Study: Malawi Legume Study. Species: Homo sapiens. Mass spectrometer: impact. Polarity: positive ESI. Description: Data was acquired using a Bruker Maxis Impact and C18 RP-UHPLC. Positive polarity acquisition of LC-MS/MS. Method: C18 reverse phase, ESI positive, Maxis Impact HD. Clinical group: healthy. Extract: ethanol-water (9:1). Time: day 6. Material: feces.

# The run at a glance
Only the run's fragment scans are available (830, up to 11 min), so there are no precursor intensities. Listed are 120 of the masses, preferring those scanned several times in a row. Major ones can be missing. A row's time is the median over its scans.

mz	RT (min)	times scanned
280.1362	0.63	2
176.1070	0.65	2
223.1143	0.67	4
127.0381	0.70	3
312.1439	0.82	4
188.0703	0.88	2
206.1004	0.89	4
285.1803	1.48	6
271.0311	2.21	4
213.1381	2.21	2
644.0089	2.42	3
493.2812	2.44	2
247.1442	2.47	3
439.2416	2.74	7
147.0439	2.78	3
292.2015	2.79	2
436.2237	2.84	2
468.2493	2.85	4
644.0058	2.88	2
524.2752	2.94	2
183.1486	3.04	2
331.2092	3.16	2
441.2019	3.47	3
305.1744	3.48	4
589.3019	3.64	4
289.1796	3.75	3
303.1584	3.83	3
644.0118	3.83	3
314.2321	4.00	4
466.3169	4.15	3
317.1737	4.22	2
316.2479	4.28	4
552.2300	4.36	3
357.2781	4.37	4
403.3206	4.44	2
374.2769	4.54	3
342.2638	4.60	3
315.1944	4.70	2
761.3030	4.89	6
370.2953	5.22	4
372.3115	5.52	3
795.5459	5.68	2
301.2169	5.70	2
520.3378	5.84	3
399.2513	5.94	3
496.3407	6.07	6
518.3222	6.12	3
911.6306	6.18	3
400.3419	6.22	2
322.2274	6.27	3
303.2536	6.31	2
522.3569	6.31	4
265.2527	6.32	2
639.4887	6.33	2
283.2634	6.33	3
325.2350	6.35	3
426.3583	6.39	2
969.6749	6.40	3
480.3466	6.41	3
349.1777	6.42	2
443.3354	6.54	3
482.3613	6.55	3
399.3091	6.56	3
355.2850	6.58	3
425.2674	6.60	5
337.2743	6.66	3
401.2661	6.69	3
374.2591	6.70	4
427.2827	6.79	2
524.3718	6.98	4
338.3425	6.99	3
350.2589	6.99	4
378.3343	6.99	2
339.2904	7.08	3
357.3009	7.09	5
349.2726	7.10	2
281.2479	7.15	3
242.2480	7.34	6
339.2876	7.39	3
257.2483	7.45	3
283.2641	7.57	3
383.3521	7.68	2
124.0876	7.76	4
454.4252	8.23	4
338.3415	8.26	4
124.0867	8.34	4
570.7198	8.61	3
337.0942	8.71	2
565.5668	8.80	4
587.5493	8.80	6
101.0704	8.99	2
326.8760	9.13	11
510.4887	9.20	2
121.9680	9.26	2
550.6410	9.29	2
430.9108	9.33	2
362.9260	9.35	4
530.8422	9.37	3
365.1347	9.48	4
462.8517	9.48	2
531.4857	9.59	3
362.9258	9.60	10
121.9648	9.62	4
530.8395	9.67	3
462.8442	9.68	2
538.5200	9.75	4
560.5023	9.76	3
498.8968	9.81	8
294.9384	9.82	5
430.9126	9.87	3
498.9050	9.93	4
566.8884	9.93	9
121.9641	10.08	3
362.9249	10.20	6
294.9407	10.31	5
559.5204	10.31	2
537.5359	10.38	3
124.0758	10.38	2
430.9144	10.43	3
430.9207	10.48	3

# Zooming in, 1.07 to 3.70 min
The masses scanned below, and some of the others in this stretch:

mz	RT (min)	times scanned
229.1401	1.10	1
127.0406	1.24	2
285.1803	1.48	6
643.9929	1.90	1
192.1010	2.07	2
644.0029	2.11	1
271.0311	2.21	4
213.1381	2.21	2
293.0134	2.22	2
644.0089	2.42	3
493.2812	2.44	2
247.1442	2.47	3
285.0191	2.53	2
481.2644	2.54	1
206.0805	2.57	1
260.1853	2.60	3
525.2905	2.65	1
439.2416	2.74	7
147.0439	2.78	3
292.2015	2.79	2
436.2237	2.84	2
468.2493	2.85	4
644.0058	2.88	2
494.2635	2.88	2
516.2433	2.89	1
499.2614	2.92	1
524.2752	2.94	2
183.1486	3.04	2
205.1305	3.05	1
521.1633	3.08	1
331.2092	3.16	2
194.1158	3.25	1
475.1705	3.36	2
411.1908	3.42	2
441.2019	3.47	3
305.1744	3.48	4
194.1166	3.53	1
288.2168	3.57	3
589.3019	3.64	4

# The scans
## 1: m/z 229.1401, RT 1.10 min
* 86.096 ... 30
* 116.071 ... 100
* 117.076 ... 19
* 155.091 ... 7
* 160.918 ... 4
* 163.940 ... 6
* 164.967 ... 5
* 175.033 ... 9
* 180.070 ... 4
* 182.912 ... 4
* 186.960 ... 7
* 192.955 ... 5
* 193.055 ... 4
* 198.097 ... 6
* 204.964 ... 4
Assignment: Formula: undetermined. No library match.

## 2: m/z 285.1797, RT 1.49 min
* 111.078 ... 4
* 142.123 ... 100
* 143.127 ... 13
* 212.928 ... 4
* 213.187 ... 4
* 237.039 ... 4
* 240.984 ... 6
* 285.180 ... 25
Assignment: C14H25N2O4+; most likely C14H24N2O4 as [M+H]+. No structure assigned. A better scan would help confirm this. Confidence 0.71.
Assigned peaks:
m/z 285.180 C14H25N2O4+ precursor
m/z 142.123 C8H16NO+

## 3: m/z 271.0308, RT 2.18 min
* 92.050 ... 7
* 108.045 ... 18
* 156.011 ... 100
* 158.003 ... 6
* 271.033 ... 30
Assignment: Level 3: C9H10N4O2S2 | [M+H]+ | sulfamethizole or isomer | Cc1nnc(NS(=O)(=O)c2ccc(N)cc2)s1. (Benzenoids > Benzene and substituted derivatives).
Assigned peaks:
m/z 271.033 C9H11N4O2S2+ precursor
m/z 158.003 C4H4N3O2S+
m/z 156.011 C6H6NO2S+
m/z 108.045 C6H6NO+
m/z 92.050 C6H6N+

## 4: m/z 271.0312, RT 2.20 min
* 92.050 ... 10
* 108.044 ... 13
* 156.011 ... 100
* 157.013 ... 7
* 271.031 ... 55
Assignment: C9H10N4O2S2, seen as [M+H]+. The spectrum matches sulfamethizole, Cc1nnc(NS(=O)(=O)c2ccc(N)cc2)s1 (MSI level 2). Compound class: Benzene and substituted derivatives.
Assigned peaks:
m/z 271.031 C9H11N4O2S2+ precursor
m/z 156.011 C6H6NO2S+ from *S(=O)(=O)c1ccc(N)cc1
m/z 108.044 C6H6NO+
m/z 92.050 C6H6N+ from *c1ccc(N)cc1

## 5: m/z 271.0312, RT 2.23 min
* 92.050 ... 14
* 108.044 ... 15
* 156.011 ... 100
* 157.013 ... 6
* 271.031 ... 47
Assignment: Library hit: sulfamethizole; C9H10N4O2S2; [M+H]+; Cc1nnc(NS(=O)(=O)c2ccc(N)cc2)s1. Belongs to Benzenoids > Benzene and substituted derivatives.
Assigned peaks:
m/z 271.031 C9H11N4O2S2+ precursor
m/z 156.011 C6H6NO2S+ from *S(=O)(=O)c1ccc(N)cc1
m/z 108.044 C6H6NO+
m/z 92.050 C6H6N+ from *c1ccc(N)cc1

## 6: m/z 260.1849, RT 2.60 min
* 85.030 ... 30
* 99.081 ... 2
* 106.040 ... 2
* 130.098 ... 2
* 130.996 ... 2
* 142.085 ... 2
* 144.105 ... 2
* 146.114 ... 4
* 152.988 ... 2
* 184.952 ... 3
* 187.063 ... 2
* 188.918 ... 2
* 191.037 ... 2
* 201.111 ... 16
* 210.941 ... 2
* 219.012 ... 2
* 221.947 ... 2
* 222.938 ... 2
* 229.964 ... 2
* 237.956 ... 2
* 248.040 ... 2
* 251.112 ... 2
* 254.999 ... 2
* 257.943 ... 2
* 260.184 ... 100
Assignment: Ion formula C13H26NO4+; adduct and structure open. Confidence 0.94.
Assigned peaks:
m/z 260.184 C13H26NO4+ precursor
m/z 201.111 C10H17O4+
m/z 142.085 C7H12NO2+
m/z 99.081 C6H11O+
m/z 85.030 C4H5O2+

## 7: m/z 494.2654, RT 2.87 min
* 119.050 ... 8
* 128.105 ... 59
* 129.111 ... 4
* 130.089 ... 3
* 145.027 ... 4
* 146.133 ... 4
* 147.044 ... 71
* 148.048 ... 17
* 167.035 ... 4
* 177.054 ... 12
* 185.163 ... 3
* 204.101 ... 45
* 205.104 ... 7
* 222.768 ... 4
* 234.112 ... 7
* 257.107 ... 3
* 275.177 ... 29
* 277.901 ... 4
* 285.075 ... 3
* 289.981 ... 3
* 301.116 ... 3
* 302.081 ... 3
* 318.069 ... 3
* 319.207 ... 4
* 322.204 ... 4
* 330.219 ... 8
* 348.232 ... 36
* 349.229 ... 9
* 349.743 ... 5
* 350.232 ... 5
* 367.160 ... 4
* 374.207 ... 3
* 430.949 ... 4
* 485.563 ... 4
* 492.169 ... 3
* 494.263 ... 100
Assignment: C28H36N3O5+; most likely C28H35N3O5 as [M+H]+. No structure assigned. Confidence 0.94.
Assigned peaks:
m/z 494.263 C28H36N3O5+ precursor
m/z 374.207 C20H28N3O4+
m/z 350.232 C20H32NO4+
m/z 349.229 C23H29N2O+
m/z 348.232 C24H30NO+
m/z 319.207 C23H27O+
m/z 285.075 C16H13O5+
m/z 275.177 C16H23N2O2+
m/z 257.107 C18H13N2+
m/z 234.112 C13H16NO3+
m/z 204.101 C12H14NO2+
m/z 177.054 C10H9O3+
m/z 167.035 C8H7O4+
m/z 147.044 C9H7O2+
m/z 119.050 C8H7O+

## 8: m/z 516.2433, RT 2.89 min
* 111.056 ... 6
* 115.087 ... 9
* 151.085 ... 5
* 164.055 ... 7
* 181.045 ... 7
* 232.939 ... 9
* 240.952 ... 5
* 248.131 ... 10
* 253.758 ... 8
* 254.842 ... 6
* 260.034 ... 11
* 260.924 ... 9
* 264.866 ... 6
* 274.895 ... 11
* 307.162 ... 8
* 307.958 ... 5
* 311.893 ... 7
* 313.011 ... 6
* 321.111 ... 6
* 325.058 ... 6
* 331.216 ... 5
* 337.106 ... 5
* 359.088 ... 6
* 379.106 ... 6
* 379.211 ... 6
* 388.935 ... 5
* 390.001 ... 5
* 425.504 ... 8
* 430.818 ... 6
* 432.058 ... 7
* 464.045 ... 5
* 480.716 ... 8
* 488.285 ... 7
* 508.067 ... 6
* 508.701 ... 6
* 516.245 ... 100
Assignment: Comes out with scan 7, and the two masses fit one molecule, C28H35N3O5, as [M+H]+ there and [M+Na]+ here. That would make the ion C28H35N3NaO5+.

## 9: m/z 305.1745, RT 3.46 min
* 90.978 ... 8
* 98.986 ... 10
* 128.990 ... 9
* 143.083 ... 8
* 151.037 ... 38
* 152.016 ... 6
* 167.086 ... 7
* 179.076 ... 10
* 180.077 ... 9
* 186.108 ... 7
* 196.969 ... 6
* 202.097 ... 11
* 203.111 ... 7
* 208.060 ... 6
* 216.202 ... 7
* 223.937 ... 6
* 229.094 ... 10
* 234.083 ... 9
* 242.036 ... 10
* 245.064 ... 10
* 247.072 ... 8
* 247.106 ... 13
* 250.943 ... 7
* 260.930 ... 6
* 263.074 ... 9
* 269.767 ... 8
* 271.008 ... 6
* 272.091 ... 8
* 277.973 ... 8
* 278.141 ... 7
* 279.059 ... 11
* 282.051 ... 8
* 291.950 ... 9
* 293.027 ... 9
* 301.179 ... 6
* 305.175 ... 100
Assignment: Ion formula C18H25O4+; adduct and structure open. A better scan would help confirm this.

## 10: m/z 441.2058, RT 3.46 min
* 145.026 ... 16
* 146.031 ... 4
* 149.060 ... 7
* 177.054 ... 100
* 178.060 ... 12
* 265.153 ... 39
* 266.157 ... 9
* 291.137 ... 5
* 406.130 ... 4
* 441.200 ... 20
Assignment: [M+H]+ of C24H28N2O6; a weak lead is Diferuloyl putrescine, COc1cc(C=CC(=O)NCCCCNC(=O)C=Cc2ccc(O)c(OC)c2)ccc1O or something close to it. A better scan would help confirm this. Confidence 0.67.
Candidates for C24H28N2O6 [M+H]+, with the chance of each:
Diferuloyl putrescine, COc1cc(C=CC(=O)NCCCCNC(=O)C=Cc2ccc(O)c(OC)c2)ccc1O: 40%
COc1ccc(C=CC(=O)NCCCCNC(=O)C=Cc2ccc(OC)c(O)c2)cc1O: 4%
something else: 56%
Assigned peaks:
m/z 441.200 C24H29N2O6+ precursor
m/z 291.137 C20H19O2+
m/z 265.153 C14H21N2O3+
m/z 177.054 C10H9O3+
m/z 149.060 C9H9O2+

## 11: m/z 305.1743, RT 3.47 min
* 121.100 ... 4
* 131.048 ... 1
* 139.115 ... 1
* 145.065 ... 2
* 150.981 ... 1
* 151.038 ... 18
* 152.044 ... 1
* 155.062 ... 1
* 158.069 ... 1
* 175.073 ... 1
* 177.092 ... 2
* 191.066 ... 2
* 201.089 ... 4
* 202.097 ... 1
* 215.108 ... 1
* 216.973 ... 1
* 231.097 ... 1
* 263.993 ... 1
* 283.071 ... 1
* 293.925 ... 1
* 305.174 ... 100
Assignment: C18H25O4+; most likely C18H24O4 as [M+H]+. No structure assigned. Confidence 0.96. Class: Prenol lipids.
Assigned peaks:
m/z 305.174 C18H25O4+ precursor
m/z 215.108 C14H15O2+
m/z 177.092 C11H13O2+
m/z 151.038 C8H7O3+
m/z 145.065 C10H9O+
m/z 131.048 C9H7O+
m/z 121.100 C9H13+

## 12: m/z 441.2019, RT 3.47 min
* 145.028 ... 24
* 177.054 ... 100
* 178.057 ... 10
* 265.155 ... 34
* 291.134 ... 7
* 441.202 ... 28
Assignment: Diferuloyl putrescine, C24H28N2O6, [M+H]+, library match (level 2). SMILES COc1cc(C=CC(=O)NCCCCNC(=O)C=Cc2ccc(O)c(OC)c2)ccc1O. Compound class: Benzenoids > Phenols.
Assigned peaks:
m/z 441.202 C24H29N2O6+ precursor
m/z 291.134 C15H19N2O4+ from *C(=O)NCCCCNC(=O)C=Cc1ccc(O)c(OC)c1
m/z 265.155 C14H21N2O3+ from *NCCCCNC(=O)C=Cc1ccc(O)c(OC)c1
m/z 177.054 C10H9O3+ feruloyl acylium
m/z 145.028 C9H5O2+

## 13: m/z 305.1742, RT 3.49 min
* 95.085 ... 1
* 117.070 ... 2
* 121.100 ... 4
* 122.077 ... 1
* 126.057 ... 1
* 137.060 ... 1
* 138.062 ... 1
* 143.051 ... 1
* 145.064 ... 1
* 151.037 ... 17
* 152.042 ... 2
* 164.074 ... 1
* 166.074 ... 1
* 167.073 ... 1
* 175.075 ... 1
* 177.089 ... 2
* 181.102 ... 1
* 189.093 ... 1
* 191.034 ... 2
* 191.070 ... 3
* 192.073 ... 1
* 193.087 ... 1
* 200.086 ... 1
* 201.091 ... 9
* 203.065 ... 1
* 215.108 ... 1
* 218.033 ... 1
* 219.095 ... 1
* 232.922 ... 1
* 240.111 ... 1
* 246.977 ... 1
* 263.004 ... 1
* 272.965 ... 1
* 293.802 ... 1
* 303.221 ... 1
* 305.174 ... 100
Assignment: Ion formula C18H25O4+; adduct and structure open.

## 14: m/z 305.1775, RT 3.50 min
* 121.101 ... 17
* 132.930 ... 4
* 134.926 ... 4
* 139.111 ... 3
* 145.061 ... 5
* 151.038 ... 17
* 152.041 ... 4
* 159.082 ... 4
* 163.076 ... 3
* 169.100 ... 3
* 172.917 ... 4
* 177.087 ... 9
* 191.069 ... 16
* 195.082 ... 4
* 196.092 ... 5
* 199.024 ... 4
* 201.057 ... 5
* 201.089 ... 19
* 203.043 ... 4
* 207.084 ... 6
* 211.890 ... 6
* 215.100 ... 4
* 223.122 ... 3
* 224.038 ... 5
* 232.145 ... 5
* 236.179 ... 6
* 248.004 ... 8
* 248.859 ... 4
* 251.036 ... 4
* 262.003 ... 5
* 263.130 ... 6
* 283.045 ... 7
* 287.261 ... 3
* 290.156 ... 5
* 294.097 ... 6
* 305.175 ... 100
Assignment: Ion formula C18H25O4+; adduct and structure open. A better scan would help confirm this.

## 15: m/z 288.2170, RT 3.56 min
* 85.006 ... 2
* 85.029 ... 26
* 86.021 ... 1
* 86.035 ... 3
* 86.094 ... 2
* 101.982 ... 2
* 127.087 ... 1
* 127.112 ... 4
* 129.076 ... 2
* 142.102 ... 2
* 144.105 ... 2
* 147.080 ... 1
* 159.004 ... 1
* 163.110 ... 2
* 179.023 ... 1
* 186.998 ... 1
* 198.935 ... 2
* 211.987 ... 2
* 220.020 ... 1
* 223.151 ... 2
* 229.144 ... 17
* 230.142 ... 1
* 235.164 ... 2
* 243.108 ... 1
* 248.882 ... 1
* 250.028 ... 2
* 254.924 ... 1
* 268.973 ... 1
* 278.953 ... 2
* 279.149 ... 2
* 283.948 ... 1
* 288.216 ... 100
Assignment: Ion formula C15H30NO4+; adduct and structure open. Confidence 1.00. Class: Fatty Acyls.
Assigned peaks:
m/z 288.216 C15H30NO4+ precursor
m/z 229.144 C12H21O4+
m/z 147.080 C10H11O+
m/z 127.112 C8H15O+
m/z 85.029 C4H5O2+

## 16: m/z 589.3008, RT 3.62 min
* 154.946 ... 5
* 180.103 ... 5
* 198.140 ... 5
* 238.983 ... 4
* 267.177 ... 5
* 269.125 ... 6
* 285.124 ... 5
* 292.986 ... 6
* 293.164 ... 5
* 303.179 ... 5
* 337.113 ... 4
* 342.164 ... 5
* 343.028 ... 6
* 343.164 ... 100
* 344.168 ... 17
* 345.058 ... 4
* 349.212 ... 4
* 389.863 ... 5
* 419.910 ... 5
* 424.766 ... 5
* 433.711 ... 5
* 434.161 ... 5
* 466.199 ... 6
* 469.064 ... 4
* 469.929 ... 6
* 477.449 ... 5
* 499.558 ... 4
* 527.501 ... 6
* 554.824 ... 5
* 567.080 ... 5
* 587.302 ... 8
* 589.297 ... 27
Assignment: C33H41N4O6+; most likely C33H40N4O6 as [M+H]+. No structure assigned. Confidence 0.74. Class: Tetrapyrroles and derivatives.
Candidates for C33H40N4O6 [M+H]+, with the chance of each:
C=CC1=C(C)C(CC2=NC(=Cc3[nH]c(CC4NC(=O)C(C)=C4CC)c(C)c3CCC(=O)O)C(CCC(=O)O)=C2C)NC1=O: 43%
C=CC1=C(C)C(=O)NC1CC1=NC(=Cc2[nH]c(CC3NC(=O)C(CC)=C3C)c(C)c2CCC(=O)O)C(CCC(=O)O)=C1C: 7%
Trapoxin B, O=C(CCCCCC1N=C(O)C2CCCN2C(=O)C(Cc2ccccc2)N=C(O)C(Cc2ccccc2)N=C1O)C1CO1: 4%
something else: 46%
Assigned peaks:
m/z 589.297 C33H41N4O6+ precursor
m/z 434.161 C25H24NO6+
m/z 349.212 C19H29N2O4+
m/z 342.164 C15H24N3O6+
m/z 337.113 C14H17N4O6+
m/z 293.164 C19H21N2O+
m/z 285.124 C16H17N2O3+
m/z 269.125 C11H17N4O4+
m/z 267.177 C19H23O+
m/z 180.103 C10H14NO2+

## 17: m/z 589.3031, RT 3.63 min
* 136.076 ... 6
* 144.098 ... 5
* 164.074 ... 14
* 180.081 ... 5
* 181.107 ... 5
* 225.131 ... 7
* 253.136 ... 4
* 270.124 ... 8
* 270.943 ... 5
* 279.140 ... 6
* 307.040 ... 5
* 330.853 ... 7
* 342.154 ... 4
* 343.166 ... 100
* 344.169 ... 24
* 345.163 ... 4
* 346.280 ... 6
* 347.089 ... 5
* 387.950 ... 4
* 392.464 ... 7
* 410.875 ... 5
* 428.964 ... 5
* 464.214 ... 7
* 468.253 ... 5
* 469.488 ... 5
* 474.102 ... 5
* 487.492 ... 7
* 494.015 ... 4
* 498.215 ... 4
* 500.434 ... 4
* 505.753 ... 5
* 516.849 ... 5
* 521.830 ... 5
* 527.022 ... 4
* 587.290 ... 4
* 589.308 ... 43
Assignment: C33H41N4O6+; most likely C33H40N4O6 as [M+H]+. No structure assigned. Confidence 0.74. Class: Tetrapyrroles and derivatives.
Candidates for C33H40N4O6 [M+H]+, with the chance of each:
C=CC1=C(C)C(CC2=NC(=Cc3[nH]c(CC4NC(=O)C(C)=C4CC)c(C)c3CCC(=O)O)C(CCC(=O)O)=C2C)NC1=O: 43%
C=CC1=C(C)C(=O)NC1CC1=NC(=Cc2[nH]c(CC3NC(=O)C(CC)=C3C)c(C)c2CCC(=O)O)C(CCC(=O)O)=C1C: 11%
something else: 46%
Assigned peaks:
m/z 589.308 C33H41N4O6+ precursor
m/z 347.089 C21H15O5+
m/z 345.163 C22H21N2O2+
m/z 343.166 C19H23N2O4+
m/z 279.140 C19H19O2+
m/z 270.124 C15H16N3O2+
m/z 181.107 C7H17O5+
m/z 180.081 C13H10N+
m/z 136.076 C8H10NO+

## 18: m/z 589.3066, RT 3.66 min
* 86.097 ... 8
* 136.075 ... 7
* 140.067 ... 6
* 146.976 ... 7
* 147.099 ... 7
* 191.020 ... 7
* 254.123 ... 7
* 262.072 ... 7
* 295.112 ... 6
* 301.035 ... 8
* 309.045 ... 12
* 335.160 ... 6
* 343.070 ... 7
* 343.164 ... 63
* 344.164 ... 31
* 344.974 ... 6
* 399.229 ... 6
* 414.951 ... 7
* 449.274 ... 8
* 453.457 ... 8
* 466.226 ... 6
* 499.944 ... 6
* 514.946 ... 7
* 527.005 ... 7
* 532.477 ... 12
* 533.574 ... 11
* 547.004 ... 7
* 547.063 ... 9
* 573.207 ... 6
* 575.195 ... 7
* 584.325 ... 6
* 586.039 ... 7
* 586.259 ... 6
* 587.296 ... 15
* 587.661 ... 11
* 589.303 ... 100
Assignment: [M+H]+ of C33H40N4O6; best candidate, uncertain: C=CC1=C(C)C(CC2=NC(=Cc3[nH]c(CC4NC(=O)C(C)=C4CC)c(C)c3CCC(=O)O)C(CCC(=O)O)=C2C)NC1=O. Confidence 0.50. Class: Tetrapyrroles and derivatives. A better scan would help confirm this.
Candidates for C33H40N4O6 [M+H]+, with the chance of each:
C=CC1=C(C)C(CC2=NC(=Cc3[nH]c(CC4NC(=O)C(C)=C4CC)c(C)c3CCC(=O)O)C(CCC(=O)O)=C2C)NC1=O: 50%
something else: 50%
Assigned peaks:
m/z 589.303 C33H41N4O6+ precursor
m/z 344.164 C23H22NO2+
m/z 335.160 C17H23N2O5+
m/z 295.112 C22H15O+
m/z 262.072 C13H12NO5+
m/z 136.075 C8H10NO+
m/z 86.097 C5H12N+

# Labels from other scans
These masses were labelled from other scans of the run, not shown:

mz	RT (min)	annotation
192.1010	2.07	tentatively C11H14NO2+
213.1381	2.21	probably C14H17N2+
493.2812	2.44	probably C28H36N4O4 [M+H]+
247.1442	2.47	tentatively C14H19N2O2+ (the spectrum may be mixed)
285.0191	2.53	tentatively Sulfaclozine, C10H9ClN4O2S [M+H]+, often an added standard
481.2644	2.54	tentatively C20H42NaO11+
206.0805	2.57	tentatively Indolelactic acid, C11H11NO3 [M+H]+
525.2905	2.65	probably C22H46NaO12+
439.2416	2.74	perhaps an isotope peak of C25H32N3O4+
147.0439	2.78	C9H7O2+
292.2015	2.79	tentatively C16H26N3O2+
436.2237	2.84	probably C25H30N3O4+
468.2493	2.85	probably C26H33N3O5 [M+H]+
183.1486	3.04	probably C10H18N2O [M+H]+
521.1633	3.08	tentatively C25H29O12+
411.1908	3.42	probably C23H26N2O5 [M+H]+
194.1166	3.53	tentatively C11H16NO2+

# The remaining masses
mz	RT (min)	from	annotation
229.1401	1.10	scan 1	not assigned
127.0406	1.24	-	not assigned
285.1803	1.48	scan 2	probably C14H24N2O4 [M+H]+
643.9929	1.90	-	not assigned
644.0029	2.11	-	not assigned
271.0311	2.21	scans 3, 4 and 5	putatively sulfamethizole, C9H10N4O2S2 [M+H]+, often an added standard
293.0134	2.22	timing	probably [M+Na]+ of the molecule that gives 271.0311 (putatively sulfamethizole), often an added standard
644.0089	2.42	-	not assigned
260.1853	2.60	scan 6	C13H26NO4+
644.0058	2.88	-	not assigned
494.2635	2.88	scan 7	probably C28H35N3O5 [M+H]+
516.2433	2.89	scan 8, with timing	probably [M+Na]+ of the molecule that gives 494.2635 (C28H35N3O5)
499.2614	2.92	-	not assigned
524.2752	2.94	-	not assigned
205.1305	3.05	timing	probably [M+Na]+ of the molecule that gives 183.1486 (C10H18N2O)
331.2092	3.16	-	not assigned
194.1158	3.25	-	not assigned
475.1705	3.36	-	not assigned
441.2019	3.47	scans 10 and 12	putatively Diferuloyl putrescine, C24H28N2O6 [M+H]+
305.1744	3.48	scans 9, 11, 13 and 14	probably C18H24O4 [M+H]+
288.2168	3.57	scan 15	C15H30NO4+
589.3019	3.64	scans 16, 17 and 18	tentatively C=CC1=C(C)C(CC2=NC(=Cc3[nH]c(CC4NC(=O)C(C)=C4CC)c(C)c3CCC(=O)O)C(CCC(=O)O)=C2C)NC1=O, C33H40N4O6 [M+H]+

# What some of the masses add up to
- At 2.21 min, 2 masses probably come from one molecule, putatively sulfamethizole (C9H10N4O2S2), often an added standard: 271.0311 [M+H]+ and 293.0134 [M+Na]+.
- At 2.88 min, 2 masses probably come from one molecule, C28H35N3O5: 494.2635 [M+H]+ and 516.2433 [M+Na]+.
- At 3.04 min, 2 masses probably come from one molecule, C10H18N2O: 183.1486 [M+H]+ and 205.1305 [M+Na]+.